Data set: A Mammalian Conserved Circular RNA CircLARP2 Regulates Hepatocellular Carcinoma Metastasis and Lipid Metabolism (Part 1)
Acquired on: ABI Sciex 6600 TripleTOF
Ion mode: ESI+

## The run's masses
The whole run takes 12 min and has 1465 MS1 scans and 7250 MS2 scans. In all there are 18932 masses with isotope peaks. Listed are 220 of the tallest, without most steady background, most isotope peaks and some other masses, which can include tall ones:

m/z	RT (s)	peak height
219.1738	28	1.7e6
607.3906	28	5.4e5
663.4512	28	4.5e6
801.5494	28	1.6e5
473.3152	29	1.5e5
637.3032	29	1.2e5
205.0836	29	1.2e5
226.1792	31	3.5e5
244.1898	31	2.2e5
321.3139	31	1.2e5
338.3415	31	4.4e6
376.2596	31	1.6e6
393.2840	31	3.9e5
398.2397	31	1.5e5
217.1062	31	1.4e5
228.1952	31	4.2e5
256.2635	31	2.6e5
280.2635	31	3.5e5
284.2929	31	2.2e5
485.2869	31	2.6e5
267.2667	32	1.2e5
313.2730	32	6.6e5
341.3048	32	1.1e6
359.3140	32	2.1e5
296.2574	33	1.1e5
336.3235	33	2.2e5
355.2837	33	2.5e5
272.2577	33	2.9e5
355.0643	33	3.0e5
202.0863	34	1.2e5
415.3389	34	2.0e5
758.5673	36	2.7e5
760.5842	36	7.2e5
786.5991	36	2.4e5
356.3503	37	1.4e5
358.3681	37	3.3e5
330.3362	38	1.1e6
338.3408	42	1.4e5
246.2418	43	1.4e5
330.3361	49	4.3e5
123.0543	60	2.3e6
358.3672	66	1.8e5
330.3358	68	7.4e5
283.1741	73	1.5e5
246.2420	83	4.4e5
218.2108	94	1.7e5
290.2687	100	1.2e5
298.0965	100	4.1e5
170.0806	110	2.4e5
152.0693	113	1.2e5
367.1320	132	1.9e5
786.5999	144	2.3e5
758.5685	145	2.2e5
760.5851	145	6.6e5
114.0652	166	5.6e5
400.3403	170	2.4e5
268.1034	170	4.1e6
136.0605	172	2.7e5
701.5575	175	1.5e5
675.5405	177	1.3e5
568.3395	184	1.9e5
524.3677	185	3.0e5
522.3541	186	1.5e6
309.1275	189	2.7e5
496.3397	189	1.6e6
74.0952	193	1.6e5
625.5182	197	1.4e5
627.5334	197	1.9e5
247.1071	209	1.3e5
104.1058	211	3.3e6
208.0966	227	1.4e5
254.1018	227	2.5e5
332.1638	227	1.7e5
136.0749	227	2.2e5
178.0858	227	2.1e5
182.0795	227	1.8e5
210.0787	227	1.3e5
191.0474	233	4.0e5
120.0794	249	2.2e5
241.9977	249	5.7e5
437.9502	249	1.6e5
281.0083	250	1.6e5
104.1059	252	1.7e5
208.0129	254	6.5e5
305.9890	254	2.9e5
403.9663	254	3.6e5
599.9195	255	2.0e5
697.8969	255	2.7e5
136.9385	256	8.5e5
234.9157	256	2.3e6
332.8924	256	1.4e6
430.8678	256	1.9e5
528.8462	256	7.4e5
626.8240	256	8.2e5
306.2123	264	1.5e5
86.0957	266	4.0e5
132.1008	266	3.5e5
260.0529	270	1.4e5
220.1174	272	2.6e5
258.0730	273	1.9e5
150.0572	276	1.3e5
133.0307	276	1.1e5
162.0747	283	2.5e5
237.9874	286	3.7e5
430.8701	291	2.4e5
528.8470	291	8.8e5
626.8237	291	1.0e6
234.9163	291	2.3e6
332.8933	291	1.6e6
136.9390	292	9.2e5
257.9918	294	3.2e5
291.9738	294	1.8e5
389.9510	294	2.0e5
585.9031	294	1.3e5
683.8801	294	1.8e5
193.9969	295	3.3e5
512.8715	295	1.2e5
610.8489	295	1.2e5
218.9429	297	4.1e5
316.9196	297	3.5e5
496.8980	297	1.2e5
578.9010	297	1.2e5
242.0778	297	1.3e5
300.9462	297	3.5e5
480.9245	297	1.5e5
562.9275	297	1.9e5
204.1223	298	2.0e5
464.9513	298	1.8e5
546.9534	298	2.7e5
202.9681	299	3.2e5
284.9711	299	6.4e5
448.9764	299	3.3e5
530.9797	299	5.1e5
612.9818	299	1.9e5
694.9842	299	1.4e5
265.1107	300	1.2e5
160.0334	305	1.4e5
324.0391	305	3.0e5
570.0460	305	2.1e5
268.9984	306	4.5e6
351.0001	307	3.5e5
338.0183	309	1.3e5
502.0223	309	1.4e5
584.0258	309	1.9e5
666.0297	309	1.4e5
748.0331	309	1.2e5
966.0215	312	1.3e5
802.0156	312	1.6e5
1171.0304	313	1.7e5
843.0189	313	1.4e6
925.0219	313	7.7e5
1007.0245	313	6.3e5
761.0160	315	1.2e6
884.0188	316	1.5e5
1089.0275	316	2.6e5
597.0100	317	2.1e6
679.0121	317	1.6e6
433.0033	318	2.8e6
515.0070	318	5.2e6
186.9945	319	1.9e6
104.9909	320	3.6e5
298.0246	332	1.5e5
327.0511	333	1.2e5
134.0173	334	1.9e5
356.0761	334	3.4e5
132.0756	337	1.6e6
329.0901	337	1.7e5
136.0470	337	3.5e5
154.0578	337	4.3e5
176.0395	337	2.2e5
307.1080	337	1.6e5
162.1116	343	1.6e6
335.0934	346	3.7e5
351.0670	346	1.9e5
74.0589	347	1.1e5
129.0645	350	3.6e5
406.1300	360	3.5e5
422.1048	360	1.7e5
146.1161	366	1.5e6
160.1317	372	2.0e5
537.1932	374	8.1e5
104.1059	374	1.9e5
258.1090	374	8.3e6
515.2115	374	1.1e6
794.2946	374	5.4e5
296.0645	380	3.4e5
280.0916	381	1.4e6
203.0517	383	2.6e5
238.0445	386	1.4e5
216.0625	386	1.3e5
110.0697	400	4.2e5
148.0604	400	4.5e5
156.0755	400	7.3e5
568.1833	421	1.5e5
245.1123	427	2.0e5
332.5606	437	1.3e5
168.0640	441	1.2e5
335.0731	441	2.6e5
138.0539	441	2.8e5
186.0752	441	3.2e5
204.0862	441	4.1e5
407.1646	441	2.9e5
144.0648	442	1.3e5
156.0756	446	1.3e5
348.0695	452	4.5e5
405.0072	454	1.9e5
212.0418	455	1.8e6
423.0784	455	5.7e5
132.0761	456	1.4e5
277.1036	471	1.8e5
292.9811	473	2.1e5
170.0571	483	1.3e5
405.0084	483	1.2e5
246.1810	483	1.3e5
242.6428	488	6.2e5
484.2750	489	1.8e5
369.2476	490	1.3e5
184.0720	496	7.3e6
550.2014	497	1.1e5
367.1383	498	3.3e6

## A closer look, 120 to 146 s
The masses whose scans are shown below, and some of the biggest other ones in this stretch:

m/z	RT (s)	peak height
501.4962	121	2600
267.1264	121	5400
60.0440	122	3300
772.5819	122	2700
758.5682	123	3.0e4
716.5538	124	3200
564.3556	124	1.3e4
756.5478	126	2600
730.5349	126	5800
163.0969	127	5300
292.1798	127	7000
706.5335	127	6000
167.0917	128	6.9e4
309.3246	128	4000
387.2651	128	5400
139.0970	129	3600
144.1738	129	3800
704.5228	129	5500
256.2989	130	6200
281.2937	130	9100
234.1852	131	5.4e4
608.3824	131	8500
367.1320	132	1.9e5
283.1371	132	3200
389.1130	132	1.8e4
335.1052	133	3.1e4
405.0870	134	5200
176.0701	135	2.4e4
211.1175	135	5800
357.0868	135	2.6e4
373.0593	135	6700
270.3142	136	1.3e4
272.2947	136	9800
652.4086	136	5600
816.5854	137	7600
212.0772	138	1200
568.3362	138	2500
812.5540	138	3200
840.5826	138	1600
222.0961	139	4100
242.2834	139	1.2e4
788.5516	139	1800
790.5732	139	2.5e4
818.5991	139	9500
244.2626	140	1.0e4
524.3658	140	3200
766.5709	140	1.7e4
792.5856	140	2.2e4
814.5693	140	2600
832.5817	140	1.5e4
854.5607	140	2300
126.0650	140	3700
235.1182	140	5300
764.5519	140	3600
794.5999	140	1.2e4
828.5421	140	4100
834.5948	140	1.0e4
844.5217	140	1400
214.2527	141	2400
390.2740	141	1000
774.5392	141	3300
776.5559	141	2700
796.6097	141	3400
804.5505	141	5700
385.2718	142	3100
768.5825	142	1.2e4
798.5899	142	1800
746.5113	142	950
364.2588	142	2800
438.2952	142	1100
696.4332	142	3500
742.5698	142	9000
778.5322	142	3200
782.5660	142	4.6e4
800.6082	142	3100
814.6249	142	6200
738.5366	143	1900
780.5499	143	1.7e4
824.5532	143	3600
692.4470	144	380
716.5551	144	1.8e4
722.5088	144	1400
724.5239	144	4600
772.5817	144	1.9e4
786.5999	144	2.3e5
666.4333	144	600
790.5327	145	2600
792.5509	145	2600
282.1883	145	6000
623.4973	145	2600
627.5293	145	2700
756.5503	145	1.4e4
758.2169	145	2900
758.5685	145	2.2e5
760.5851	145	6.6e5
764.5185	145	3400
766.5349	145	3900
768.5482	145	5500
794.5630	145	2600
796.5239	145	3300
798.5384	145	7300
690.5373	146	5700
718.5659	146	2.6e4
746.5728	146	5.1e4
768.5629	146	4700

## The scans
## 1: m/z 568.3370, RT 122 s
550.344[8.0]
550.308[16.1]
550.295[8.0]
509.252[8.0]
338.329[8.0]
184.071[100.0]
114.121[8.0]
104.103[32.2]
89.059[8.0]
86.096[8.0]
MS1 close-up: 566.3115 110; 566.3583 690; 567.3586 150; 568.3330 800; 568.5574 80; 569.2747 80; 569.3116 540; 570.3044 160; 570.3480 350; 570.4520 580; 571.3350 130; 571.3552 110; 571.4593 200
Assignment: Composition C30H51NO7P+; not identified further. This scan alone may not settle the call.

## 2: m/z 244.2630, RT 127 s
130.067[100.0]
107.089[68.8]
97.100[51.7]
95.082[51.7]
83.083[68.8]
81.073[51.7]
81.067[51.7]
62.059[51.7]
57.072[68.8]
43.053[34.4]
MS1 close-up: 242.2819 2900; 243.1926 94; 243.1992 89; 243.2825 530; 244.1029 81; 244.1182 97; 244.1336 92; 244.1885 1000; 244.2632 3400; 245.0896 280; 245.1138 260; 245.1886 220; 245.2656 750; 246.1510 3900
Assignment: Tentative composition C15H34NO+. This scan alone may not settle the call. Some main peaks are unassigned, so the spectrum may be mixed.

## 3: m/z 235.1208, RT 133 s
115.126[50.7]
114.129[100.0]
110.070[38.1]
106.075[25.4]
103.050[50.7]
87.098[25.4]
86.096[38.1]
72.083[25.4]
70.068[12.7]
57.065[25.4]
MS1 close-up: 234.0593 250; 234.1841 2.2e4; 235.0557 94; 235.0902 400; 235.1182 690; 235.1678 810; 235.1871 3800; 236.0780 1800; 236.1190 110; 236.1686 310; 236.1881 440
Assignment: Tentative composition C11H15N4O2+. This scan alone may not settle the call. Some main peaks are unassigned, so the spectrum may be mixed. The spectrum may be mixed.

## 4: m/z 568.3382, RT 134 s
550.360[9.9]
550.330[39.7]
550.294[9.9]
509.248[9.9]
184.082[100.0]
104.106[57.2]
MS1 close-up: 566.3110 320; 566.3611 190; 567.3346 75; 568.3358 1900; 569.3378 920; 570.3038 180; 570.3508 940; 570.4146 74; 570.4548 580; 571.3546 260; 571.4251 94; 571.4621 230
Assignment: Tentative composition C30H51NO7P+.

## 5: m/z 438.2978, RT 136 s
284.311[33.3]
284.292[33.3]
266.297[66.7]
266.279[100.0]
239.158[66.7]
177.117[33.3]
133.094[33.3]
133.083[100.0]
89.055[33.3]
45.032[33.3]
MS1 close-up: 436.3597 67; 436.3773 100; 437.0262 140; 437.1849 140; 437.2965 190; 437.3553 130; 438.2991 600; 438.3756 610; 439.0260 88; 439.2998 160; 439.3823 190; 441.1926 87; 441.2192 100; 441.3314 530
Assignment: Composition C21H45NO6P+; not identified further. The spectrum may be mixed.

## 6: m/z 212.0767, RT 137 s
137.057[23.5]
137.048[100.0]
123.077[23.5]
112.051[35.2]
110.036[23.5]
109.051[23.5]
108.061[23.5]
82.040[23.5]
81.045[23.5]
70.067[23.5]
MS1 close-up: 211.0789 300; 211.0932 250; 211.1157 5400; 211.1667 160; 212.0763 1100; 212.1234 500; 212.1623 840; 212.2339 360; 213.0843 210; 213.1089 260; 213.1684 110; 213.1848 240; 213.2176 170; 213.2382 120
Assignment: Tentative composition C7H10N5O3+. The call may need more than this one scan. The spectrum may be mixed.

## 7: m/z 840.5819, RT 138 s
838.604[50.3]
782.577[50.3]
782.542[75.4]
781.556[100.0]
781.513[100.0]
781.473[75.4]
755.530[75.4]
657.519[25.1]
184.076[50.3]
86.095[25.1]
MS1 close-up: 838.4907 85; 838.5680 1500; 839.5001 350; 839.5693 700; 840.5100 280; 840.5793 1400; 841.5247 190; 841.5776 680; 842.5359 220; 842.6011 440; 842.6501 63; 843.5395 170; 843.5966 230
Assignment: Probably PC O-40:7, C48H84NO7P, as [M+Na]+. This ion alone may not settle the call. Confidence 0.74.
Peak formulas, by exact mass: m/z 184.076 C12H10NO+; m/z 781.513 C45H75NaO7P+ (C3H9N lost)

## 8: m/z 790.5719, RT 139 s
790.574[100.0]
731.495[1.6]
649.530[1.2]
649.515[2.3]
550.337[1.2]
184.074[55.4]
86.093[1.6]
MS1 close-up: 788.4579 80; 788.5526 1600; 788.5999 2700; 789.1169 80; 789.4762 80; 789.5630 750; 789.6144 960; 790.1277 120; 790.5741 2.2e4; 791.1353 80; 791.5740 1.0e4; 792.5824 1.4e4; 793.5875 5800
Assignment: Probably PC O-38:7, C46H80NO7P, as [M+H]+. Confidence 0.90.

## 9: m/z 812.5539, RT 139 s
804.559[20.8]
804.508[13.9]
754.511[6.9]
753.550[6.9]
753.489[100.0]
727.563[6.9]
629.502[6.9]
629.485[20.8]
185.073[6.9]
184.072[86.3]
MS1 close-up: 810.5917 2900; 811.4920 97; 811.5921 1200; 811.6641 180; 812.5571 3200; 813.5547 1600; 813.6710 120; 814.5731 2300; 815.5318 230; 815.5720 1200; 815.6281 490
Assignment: Comes out with scan 8, and together they fit one molecule, C46H80NO7P, as [M+H]+ there and [M+Na]+ here. Probably PC O-38:7, C46H80NO7P, as [M+Na]+. This ion alone may not settle the call. Confidence 0.80.
Peak formulas, by exact mass: m/z 753.489 C43H71NaO7P+ (C3H9N lost)

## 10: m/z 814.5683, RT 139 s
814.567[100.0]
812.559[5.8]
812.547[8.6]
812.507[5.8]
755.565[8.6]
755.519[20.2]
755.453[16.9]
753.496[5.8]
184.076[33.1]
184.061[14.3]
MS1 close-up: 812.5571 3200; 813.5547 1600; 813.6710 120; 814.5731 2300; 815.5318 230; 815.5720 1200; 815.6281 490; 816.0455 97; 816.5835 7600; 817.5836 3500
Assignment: Tentative composition C46H82NNaO7P+. Confidence 0.86. Likely class: Glycerophospholipids. This ion alone may not settle the call.
Peak formulas, by exact mass: m/z 184.061 C8H10NO4+; m/z 184.076 C12H10NO+; m/z 814.567 C46H82NNaO7P+ (precursor)

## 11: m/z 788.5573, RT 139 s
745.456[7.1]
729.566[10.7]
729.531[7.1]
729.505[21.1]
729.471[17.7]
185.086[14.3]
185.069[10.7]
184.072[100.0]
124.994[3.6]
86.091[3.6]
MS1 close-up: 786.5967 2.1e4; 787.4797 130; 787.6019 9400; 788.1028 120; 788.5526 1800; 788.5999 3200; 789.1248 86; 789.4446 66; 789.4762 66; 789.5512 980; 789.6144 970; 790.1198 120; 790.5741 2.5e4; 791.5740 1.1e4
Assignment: Composition C44H80NNaO7P+; not identified further. Confidence 0.95. Likely class: Glycerophospholipids. This ion alone may not settle the call.

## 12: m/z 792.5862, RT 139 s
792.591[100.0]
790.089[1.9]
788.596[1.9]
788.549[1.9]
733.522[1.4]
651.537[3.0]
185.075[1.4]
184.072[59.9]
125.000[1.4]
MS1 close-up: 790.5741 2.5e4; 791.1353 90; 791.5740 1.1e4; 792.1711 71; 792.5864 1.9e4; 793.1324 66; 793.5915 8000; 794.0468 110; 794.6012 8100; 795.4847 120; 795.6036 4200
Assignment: Likely formula C46H82NO7P ([M+H]+, ion C46H83NO7P+). Confidence 0.87. Likely class: Glycerophospholipids.
Peak formulas, by exact mass: m/z 184.072 C5H15NO4P+; m/z 792.591 C46H83NO7P+ (precursor)

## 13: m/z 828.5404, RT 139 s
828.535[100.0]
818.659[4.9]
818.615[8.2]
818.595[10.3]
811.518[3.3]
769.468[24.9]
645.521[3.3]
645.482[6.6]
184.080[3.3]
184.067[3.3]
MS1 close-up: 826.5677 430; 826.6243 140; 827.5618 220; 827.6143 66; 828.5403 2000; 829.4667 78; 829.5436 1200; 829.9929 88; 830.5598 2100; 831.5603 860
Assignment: Mass differences fit NH3 to 811.518, C3H9N to 769.468.

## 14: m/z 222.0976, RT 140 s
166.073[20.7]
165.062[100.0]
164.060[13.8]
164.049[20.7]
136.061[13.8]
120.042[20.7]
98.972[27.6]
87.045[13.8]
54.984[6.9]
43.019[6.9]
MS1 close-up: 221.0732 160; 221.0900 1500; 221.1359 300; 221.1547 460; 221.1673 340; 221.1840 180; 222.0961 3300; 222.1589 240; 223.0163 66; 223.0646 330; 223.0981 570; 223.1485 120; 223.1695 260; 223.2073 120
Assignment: Tentative composition C9H12N5O2+. The call may need more than this one scan. Some main peaks are unassigned, so the spectrum may be mixed.

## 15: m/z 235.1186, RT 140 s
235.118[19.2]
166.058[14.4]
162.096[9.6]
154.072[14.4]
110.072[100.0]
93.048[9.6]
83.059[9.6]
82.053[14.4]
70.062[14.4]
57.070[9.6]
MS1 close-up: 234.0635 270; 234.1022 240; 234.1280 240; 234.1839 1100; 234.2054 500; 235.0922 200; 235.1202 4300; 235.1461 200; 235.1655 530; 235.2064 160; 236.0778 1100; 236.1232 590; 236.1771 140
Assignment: [M+H]+ of C11H14N4O2; best candidate, uncertain: Cyclo(his-pro), O=C1C(Cc2cnc[nH]2)N=C(O)C2CCCN12. Confidence 0.56. Likely class: Carboxylic acids and derivatives.
Possible structures for C11H14N4O2 [M+H]+ (probability): 56% Cyclo(his-pro), O=C1C(Cc2cnc[nH]2)N=C(O)C2CCCN12; 44% other
Peak formulas, by exact mass: m/z 57.070 C4H9+; m/z 83.059 C4H7N2+; m/z 110.072 C5H8N3+; m/z 235.118 C11H15N4O2+ (precursor)

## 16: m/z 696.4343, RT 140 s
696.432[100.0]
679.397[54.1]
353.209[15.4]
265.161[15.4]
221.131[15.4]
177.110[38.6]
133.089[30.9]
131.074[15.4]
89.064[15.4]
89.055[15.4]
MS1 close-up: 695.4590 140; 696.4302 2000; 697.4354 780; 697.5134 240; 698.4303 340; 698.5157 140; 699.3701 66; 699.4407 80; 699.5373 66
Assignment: Tentative composition C30H66NO16+.

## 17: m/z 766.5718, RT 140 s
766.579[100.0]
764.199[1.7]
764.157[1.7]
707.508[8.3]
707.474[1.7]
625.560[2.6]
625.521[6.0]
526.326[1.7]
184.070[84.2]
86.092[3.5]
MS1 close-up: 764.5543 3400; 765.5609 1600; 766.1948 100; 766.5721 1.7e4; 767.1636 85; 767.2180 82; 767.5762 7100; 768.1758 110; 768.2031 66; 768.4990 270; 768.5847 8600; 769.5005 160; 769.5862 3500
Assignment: Composition C44H81NO7P+; not identified further. This scan alone may not settle the call.

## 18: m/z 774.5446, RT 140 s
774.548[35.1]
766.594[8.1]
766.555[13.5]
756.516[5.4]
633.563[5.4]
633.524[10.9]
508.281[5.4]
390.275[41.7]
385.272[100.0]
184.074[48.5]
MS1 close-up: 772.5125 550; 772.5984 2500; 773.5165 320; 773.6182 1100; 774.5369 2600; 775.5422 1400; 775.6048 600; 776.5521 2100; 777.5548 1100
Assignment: Composition C45H77NO7P+; not identified further. Confidence 1.00. Likely class: Glycerophospholipids.
Peak formulas, by exact mass: m/z 390.275 C20H41NO4P+; m/z 508.281 C27H43NO6P+; m/z 633.524 C43H69O3+; m/z 633.563 C44H73O2+; m/z 774.548 C45H77NO7P+ (precursor)

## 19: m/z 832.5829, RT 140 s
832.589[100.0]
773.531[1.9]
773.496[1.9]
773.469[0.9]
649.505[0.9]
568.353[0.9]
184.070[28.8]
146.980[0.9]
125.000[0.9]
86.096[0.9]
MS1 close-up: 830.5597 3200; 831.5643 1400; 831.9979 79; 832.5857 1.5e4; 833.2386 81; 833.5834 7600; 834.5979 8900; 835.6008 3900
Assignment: Composition C48H83NO8P+; not identified further. This scan alone may not settle the call.

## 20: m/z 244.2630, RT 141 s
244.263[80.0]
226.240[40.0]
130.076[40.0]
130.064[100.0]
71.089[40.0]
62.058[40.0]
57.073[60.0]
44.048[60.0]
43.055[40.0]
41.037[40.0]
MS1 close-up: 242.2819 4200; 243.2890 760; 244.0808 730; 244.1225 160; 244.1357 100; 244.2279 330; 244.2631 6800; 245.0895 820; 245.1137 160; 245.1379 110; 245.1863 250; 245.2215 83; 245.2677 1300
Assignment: Tentative composition C15H34NO+. The call may need more than this one scan.

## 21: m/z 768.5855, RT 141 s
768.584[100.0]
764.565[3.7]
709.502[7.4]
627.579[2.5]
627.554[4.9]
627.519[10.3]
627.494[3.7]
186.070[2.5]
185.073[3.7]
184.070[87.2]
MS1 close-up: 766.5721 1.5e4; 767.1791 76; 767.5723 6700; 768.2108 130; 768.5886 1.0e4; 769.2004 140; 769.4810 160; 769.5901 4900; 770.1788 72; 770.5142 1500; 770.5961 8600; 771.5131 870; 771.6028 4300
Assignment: Composition C44H83NO7P+; not identified further. This scan alone may not settle the call.

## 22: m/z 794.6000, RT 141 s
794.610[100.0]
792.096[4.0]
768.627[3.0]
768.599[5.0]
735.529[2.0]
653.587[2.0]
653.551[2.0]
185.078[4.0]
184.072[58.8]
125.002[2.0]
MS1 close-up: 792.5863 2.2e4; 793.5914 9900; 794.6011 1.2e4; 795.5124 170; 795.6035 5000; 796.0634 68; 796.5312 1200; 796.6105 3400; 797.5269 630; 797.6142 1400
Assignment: Likely formula C46H84NO7P ([M+H]+, ion C46H85NO7P+). Confidence 0.84. Likely class: Glycerophospholipids.
Peak formulas, by exact mass: m/z 184.072 C5H15NO4P+; m/z 794.610 C46H85NO7P+ (precursor)

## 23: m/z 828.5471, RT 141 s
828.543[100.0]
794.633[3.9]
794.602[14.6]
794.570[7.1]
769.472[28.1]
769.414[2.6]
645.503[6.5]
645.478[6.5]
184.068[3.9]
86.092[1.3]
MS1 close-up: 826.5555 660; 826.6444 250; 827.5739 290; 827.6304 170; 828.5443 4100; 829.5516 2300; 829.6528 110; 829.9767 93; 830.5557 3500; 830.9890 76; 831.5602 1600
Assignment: Composition C46H80NNaO8P+; not identified further. This ion alone may not settle the call.

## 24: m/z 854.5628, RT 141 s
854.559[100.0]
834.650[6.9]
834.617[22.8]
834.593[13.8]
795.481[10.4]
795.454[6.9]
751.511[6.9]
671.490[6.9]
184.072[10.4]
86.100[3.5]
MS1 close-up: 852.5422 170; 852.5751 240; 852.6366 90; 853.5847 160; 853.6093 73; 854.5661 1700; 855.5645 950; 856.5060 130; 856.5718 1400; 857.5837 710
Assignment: Composition C48H82NNaO8P+; not identified further. This ion alone may not settle the call.

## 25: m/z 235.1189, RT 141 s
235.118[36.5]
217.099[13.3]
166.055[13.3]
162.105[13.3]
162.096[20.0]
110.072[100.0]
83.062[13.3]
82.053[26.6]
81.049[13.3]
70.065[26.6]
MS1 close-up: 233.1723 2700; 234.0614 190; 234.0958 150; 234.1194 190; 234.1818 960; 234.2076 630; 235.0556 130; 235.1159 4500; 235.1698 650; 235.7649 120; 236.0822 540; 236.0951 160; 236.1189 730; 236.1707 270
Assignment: Composition C11H15N4O2+; not identified further. Confidence 1.00. Likely class: Carboxylic acids and derivatives.
Peak formulas, by exact mass: m/z 70.065 C4H8N+; m/z 83.062 C4H7N2+; m/z 110.072 C5H8N3+; m/z 235.118 C11H15N4O2+ (precursor)

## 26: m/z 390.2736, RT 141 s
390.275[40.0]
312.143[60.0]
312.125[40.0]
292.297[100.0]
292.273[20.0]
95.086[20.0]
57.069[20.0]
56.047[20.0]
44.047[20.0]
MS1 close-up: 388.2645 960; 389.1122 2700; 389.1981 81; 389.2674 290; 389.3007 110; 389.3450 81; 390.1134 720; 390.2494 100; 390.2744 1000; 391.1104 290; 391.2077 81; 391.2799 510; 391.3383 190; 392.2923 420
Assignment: Comes out with scan 18, which has this ion among its fragments, so it may be a piece formed before the scan. From this scan alone: Mass differences fit H3PO4 to 292.297. Fragments with one fitting formula: 95.086 C7H11+, 57.069 C4H9+.

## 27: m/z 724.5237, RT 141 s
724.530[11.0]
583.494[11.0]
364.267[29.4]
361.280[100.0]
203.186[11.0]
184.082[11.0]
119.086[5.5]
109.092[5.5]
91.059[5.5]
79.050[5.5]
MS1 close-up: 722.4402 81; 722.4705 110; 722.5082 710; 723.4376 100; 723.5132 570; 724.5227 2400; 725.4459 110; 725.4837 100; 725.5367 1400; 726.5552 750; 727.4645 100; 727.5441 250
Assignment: Composition C41H75NO7P+; not identified further.

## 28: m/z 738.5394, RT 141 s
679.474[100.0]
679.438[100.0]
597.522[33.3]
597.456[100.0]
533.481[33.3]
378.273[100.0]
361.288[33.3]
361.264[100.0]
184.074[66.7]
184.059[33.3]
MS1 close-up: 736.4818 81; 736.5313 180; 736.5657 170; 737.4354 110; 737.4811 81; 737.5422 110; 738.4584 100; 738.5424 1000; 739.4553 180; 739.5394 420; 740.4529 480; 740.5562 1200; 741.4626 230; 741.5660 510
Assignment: Tentative composition C42H77NO7P+. Confidence 0.58.
Peak formulas, by exact mass: m/z 184.059 C8H10NO4+; m/z 378.273 C19H41NO4P+; m/z 597.522 C40H69O3+; m/z 679.474 C39H68O7P+ (C3H9N lost)

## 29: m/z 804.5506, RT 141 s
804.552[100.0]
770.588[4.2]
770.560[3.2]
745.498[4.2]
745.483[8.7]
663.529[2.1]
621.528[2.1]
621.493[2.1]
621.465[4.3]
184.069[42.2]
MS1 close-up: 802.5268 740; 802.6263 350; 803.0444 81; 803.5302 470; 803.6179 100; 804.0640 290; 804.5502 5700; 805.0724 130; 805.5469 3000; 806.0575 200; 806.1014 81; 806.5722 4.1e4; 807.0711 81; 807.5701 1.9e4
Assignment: Tentative composition C46H79NO8P+.

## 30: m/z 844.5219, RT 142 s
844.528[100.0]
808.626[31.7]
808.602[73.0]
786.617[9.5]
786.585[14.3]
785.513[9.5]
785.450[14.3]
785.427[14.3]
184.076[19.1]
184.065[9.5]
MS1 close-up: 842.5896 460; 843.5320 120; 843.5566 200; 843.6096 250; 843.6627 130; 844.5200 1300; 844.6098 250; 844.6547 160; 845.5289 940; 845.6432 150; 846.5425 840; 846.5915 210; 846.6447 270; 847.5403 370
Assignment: Tentative composition C46H80KNO8P+. This ion alone may not settle the call.

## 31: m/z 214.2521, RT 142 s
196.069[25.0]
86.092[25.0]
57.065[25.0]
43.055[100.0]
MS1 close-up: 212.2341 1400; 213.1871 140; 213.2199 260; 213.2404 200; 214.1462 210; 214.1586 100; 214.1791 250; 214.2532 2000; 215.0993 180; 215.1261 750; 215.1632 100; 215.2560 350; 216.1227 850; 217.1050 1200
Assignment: Composition C14H32N+; not identified further. Confidence 0.96. Likely class: Organonitrogen compounds.
Peak formulas, by exact mass: m/z 43.055 C3H7+

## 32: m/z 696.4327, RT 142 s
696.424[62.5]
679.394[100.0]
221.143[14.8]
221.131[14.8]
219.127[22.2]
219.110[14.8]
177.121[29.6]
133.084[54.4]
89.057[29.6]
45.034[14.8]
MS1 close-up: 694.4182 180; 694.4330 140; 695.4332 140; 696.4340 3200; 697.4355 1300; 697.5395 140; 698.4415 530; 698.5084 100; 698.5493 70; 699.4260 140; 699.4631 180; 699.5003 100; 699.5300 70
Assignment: Fragments with one fitting formula: 45.034 C2H5O+.

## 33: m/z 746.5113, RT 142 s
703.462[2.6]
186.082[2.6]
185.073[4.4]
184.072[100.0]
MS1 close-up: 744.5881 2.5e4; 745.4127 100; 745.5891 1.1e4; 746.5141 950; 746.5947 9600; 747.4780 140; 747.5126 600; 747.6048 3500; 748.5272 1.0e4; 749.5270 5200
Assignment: Tentative composition C43H73NO7P+. This ion alone may not settle the call. Confidence 0.74. The spectrum may be mixed.
Peak formulas, by exact mass: m/z 184.072 C5H15NO4P+

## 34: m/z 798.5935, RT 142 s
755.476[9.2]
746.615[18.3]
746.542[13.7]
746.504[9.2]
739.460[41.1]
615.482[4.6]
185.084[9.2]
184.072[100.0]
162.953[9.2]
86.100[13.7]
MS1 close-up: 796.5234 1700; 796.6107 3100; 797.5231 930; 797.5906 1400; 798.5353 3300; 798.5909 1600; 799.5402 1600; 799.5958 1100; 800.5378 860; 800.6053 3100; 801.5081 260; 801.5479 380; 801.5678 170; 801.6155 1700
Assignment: Tentative composition C45H85NO8P+. The spectrum may be mixed.
Peak formulas, by exact mass: m/z 184.072 C5H15NO4P+; m/z 746.542 C44H77NO6P+

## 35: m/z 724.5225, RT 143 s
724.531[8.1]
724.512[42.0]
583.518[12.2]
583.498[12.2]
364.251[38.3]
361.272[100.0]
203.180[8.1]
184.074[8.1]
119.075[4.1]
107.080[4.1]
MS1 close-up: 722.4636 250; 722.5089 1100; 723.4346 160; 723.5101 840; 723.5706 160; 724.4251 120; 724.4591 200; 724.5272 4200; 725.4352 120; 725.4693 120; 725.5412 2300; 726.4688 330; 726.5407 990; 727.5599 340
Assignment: Composition C41H75NO7P+; not identified further. Confidence 0.99. Likely class: Glycerophospholipids.
Peak formulas, by exact mass: m/z 203.180 C15H23+; m/z 361.272 C23H37O3+; m/z 583.518 C36H72O3P+; m/z 724.531 C41H75NO7P+ (precursor)

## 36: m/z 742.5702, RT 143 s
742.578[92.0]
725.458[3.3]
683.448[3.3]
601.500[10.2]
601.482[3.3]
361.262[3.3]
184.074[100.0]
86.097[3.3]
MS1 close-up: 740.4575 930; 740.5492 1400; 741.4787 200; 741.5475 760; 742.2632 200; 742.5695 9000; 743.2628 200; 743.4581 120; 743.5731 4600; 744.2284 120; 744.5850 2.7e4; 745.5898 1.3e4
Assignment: Level 3: PC O-34:3 | C42H80NO7P | [M+H]+.

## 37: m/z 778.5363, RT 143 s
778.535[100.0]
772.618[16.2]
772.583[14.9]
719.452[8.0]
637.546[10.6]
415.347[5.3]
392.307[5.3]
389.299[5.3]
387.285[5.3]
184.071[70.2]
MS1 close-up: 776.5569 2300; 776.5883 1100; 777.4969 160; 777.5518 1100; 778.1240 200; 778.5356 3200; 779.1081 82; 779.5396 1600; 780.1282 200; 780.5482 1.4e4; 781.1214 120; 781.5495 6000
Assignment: Tentative composition C44H77NO8P+.

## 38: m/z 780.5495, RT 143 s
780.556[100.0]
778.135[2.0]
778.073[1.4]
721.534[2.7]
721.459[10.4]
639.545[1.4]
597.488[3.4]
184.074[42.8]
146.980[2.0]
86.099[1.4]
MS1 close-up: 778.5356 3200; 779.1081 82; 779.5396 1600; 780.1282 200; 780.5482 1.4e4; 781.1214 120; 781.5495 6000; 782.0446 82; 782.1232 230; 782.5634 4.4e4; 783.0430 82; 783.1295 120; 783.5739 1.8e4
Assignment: Likely formula C44H78NO8P ([M+H]+, ion C44H79NO8P+). Confidence 0.84. Likely class: Glycerophospholipids.

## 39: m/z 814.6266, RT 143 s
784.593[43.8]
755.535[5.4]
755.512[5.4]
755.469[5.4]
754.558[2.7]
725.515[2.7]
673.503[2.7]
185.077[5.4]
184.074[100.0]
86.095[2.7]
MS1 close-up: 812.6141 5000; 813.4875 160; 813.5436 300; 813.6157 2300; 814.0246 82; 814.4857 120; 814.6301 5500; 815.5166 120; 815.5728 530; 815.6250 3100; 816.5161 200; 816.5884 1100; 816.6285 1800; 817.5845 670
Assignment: phosphatidylcholine; PC 38:2; C46H88NO8P; [M+H]+.

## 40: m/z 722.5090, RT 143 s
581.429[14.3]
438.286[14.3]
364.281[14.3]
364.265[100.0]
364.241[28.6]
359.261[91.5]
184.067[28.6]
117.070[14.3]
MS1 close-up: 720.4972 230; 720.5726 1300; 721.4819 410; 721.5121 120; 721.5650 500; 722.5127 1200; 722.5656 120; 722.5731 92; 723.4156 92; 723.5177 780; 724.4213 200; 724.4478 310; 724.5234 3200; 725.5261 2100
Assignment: Likely formula C41H72NO7P ([M+H]+, ion C41H73NO7P+). Confidence 0.95. Likely class: Glycerophospholipids.
Peak formulas, by exact mass: m/z 117.070 C9H9+; m/z 364.265 C25H34NO+; m/z 581.429 C34H62O5P+

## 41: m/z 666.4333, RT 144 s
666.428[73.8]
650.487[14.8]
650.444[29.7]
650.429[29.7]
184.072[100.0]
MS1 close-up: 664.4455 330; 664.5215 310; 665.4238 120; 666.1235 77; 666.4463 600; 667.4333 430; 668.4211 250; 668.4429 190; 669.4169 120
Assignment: Tentative composition C33H65NO10P+. Confidence 0.59.
Peak formulas, by exact mass: m/z 184.072 C5H15NO4P+; m/z 666.428 C33H65NO10P+ (precursor)

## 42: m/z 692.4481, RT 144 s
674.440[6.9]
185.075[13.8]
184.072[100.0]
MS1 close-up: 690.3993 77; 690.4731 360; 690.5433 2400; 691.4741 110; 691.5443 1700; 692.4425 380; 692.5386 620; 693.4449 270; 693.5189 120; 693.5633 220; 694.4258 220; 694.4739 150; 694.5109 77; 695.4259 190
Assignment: Likely formula C35H66NO10P ([M+H]+, ion C35H67NO10P+). Confidence 0.81. Likely class: Glycerophospholipids. The spectrum may be mixed.
Peak formulas, by exact mass: m/z 184.072 C5H15NO4P+; m/z 674.440 C35H65NO9P+ (H2O lost)

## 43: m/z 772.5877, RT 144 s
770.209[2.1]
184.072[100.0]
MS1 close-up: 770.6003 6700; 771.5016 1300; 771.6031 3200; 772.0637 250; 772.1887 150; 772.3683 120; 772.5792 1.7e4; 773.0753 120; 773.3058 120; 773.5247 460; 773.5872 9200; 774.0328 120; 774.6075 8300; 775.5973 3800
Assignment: Composition C43H83NO8P+; not identified further. Confidence 1.00. Likely class: Glycerophospholipids.
Peak formulas, by exact mass: m/z 184.072 C5H15NO4P+

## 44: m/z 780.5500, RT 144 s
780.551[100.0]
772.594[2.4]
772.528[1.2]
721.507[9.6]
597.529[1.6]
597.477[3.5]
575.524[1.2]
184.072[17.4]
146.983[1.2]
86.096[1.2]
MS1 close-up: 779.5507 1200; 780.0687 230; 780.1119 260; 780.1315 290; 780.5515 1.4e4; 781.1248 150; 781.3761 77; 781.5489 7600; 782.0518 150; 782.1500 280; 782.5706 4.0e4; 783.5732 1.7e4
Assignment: Likely formula C44H78NO8P ([M+H]+, ion C44H79NO8P+). Confidence 0.94. Likely class: Glycerophospholipids.
Peak formulas, by exact mass: m/z 86.096 C5H12N+; m/z 146.983 C4H4O4P+; m/z 184.072 C5H15NO4P+; m/z 597.529 C40H69O3+; m/z 780.551 C44H79NO8P+ (precursor)

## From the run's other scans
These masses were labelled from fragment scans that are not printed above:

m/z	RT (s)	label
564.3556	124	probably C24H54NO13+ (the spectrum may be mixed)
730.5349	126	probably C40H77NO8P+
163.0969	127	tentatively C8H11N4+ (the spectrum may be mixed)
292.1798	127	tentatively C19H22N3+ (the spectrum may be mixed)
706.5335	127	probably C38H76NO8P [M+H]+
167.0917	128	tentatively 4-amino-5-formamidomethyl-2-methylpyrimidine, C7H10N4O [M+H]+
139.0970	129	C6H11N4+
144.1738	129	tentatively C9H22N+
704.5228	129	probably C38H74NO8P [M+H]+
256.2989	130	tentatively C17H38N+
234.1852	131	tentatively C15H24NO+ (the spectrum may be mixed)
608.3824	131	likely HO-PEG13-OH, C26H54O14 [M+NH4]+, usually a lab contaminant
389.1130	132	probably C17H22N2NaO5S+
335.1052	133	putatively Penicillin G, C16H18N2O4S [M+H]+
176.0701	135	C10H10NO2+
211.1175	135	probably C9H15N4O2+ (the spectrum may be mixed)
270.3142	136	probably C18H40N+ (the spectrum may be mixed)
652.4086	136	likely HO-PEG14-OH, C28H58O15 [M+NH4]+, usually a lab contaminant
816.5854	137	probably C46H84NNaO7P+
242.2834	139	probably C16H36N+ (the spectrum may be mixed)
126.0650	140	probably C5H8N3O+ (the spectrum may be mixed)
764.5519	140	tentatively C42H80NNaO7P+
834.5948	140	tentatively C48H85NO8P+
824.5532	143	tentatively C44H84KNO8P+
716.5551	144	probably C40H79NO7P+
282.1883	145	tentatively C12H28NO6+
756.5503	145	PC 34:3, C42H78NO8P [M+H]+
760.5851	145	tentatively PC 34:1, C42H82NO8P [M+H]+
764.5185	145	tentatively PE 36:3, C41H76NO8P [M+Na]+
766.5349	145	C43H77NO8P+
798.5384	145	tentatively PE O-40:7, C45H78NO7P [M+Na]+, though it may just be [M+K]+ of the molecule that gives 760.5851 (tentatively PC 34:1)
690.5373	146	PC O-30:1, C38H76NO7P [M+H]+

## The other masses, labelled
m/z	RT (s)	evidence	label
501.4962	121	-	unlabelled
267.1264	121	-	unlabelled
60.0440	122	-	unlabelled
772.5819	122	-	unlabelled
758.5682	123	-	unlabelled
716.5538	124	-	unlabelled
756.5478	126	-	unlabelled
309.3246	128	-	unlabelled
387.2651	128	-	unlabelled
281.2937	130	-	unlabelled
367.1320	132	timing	probably [M+H]+ of the molecule that gives 389.1130 (C17H22N2O5S)
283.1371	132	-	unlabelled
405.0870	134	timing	probably [M+K]+ of the molecule that gives 389.1130 (C17H22N2O5S)
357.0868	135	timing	probably [M+Na]+ of the molecule that gives 335.1052 (putatively Penicillin G)
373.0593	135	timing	probably [M+K]+ of the molecule that gives 335.1052 (putatively Penicillin G)
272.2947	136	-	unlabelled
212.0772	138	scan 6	tentatively C7H10N5O3+ (the spectrum may be mixed)
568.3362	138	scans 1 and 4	probably C30H51NO7P+
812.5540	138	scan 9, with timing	probably [M+Na]+ of the molecule that gives 790.5732 (likely PC O-38:7)
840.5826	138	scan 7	likely PC O-40:7, C48H84NO7P [M+Na]+
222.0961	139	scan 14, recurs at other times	tentatively C9H12N5O2+ (the spectrum may be mixed) (perhaps background, or a peak's tail)
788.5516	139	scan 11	probably C44H80NNaO7P+
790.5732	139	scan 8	likely PC O-38:7, C46H80NO7P [M+H]+
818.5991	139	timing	probably [M+H]+ of the molecule that gives 840.5826 (likely PC O-40:7)
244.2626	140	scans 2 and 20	tentatively C15H34NO+ (the spectrum may be mixed)
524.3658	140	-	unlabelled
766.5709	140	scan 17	probably C44H81NO7P+
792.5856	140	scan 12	probably C46H82NO7P [M+H]+
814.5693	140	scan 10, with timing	probably [M+Na]+ of the molecule that gives 792.5856 (C46H82NO7P)
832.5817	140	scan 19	probably C48H83NO8P+
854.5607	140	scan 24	probably C48H82NNaO8P+
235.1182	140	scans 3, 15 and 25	tentatively Cyclo(his-pro), C11H14N4O2 [M+H]+
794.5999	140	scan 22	probably C46H84NO7P [M+H]+
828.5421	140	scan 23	probably C46H80NNaO8P+
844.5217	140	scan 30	tentatively C46H80KNO8P+
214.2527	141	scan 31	C14H32N+
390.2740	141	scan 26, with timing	probably an in-source fragment of the molecule that gives 774.5392 (C45H77NO7P+)
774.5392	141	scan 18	C45H77NO7P+
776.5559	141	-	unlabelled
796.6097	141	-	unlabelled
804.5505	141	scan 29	tentatively C46H79NO8P+
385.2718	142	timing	probably an in-source fragment of the molecule that gives 774.5392 (C45H77NO7P+)
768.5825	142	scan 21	probably C44H83NO7P+
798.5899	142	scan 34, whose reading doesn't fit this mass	unlabelled
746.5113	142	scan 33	tentatively C43H73NO7P+ (the spectrum may be mixed)
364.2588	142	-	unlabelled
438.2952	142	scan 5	probably C21H45NO6P+ (the spectrum may be mixed)
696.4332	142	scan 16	tentatively C30H66NO16+
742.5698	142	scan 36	PC O-34:3, C42H80NO7P [M+H]+
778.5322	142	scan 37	tentatively C44H77NO8P+
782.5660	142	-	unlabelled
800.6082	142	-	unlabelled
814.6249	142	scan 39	PC 38:2, C46H88NO8P [M+H]+
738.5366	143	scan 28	tentatively C42H77NO7P+
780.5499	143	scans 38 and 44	probably C44H78NO8P [M+H]+
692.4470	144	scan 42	probably C35H66NO10P [M+H]+ (the spectrum may be mixed)
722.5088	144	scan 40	probably C41H72NO7P [M+H]+
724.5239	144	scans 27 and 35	probably C41H75NO7P+
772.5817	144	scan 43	C43H83NO8P+
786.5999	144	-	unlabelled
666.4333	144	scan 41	tentatively C33H65NO10P+
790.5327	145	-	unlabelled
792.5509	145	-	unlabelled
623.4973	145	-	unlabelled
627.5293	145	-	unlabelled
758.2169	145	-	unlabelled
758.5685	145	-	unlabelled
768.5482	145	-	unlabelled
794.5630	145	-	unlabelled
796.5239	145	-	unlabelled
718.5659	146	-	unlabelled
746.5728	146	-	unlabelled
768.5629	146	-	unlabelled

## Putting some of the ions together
- At 132 s, 3 masses probably come from one molecule, C17H22N2O5S: 389.1130 [M+Na]+, 367.1320 [M+H]+ and 405.0870 [M+K]+.
- At 133 s, 3 masses probably come from one molecule, putatively Penicillin G (C16H18N2O4S): 335.1052 [M+H]+, 357.0868 [M+Na]+ and 373.0593 [M+K]+.
- At 138 s, 2 masses probably come from one molecule, likely PC O-40:7 (C48H84NO7P): 840.5826 [M+Na]+ and 818.5991 [M+H]+.
- At 139 s, 2 masses probably come from one molecule, likely PC O-38:7 (C46H80NO7P): 790.5732 [M+H]+ and 812.5540 [M+Na]+.
- At 140 s, 2 masses probably come from one molecule, C46H82NO7P: 792.5856 [M+H]+ and 814.5693 [M+Na]+.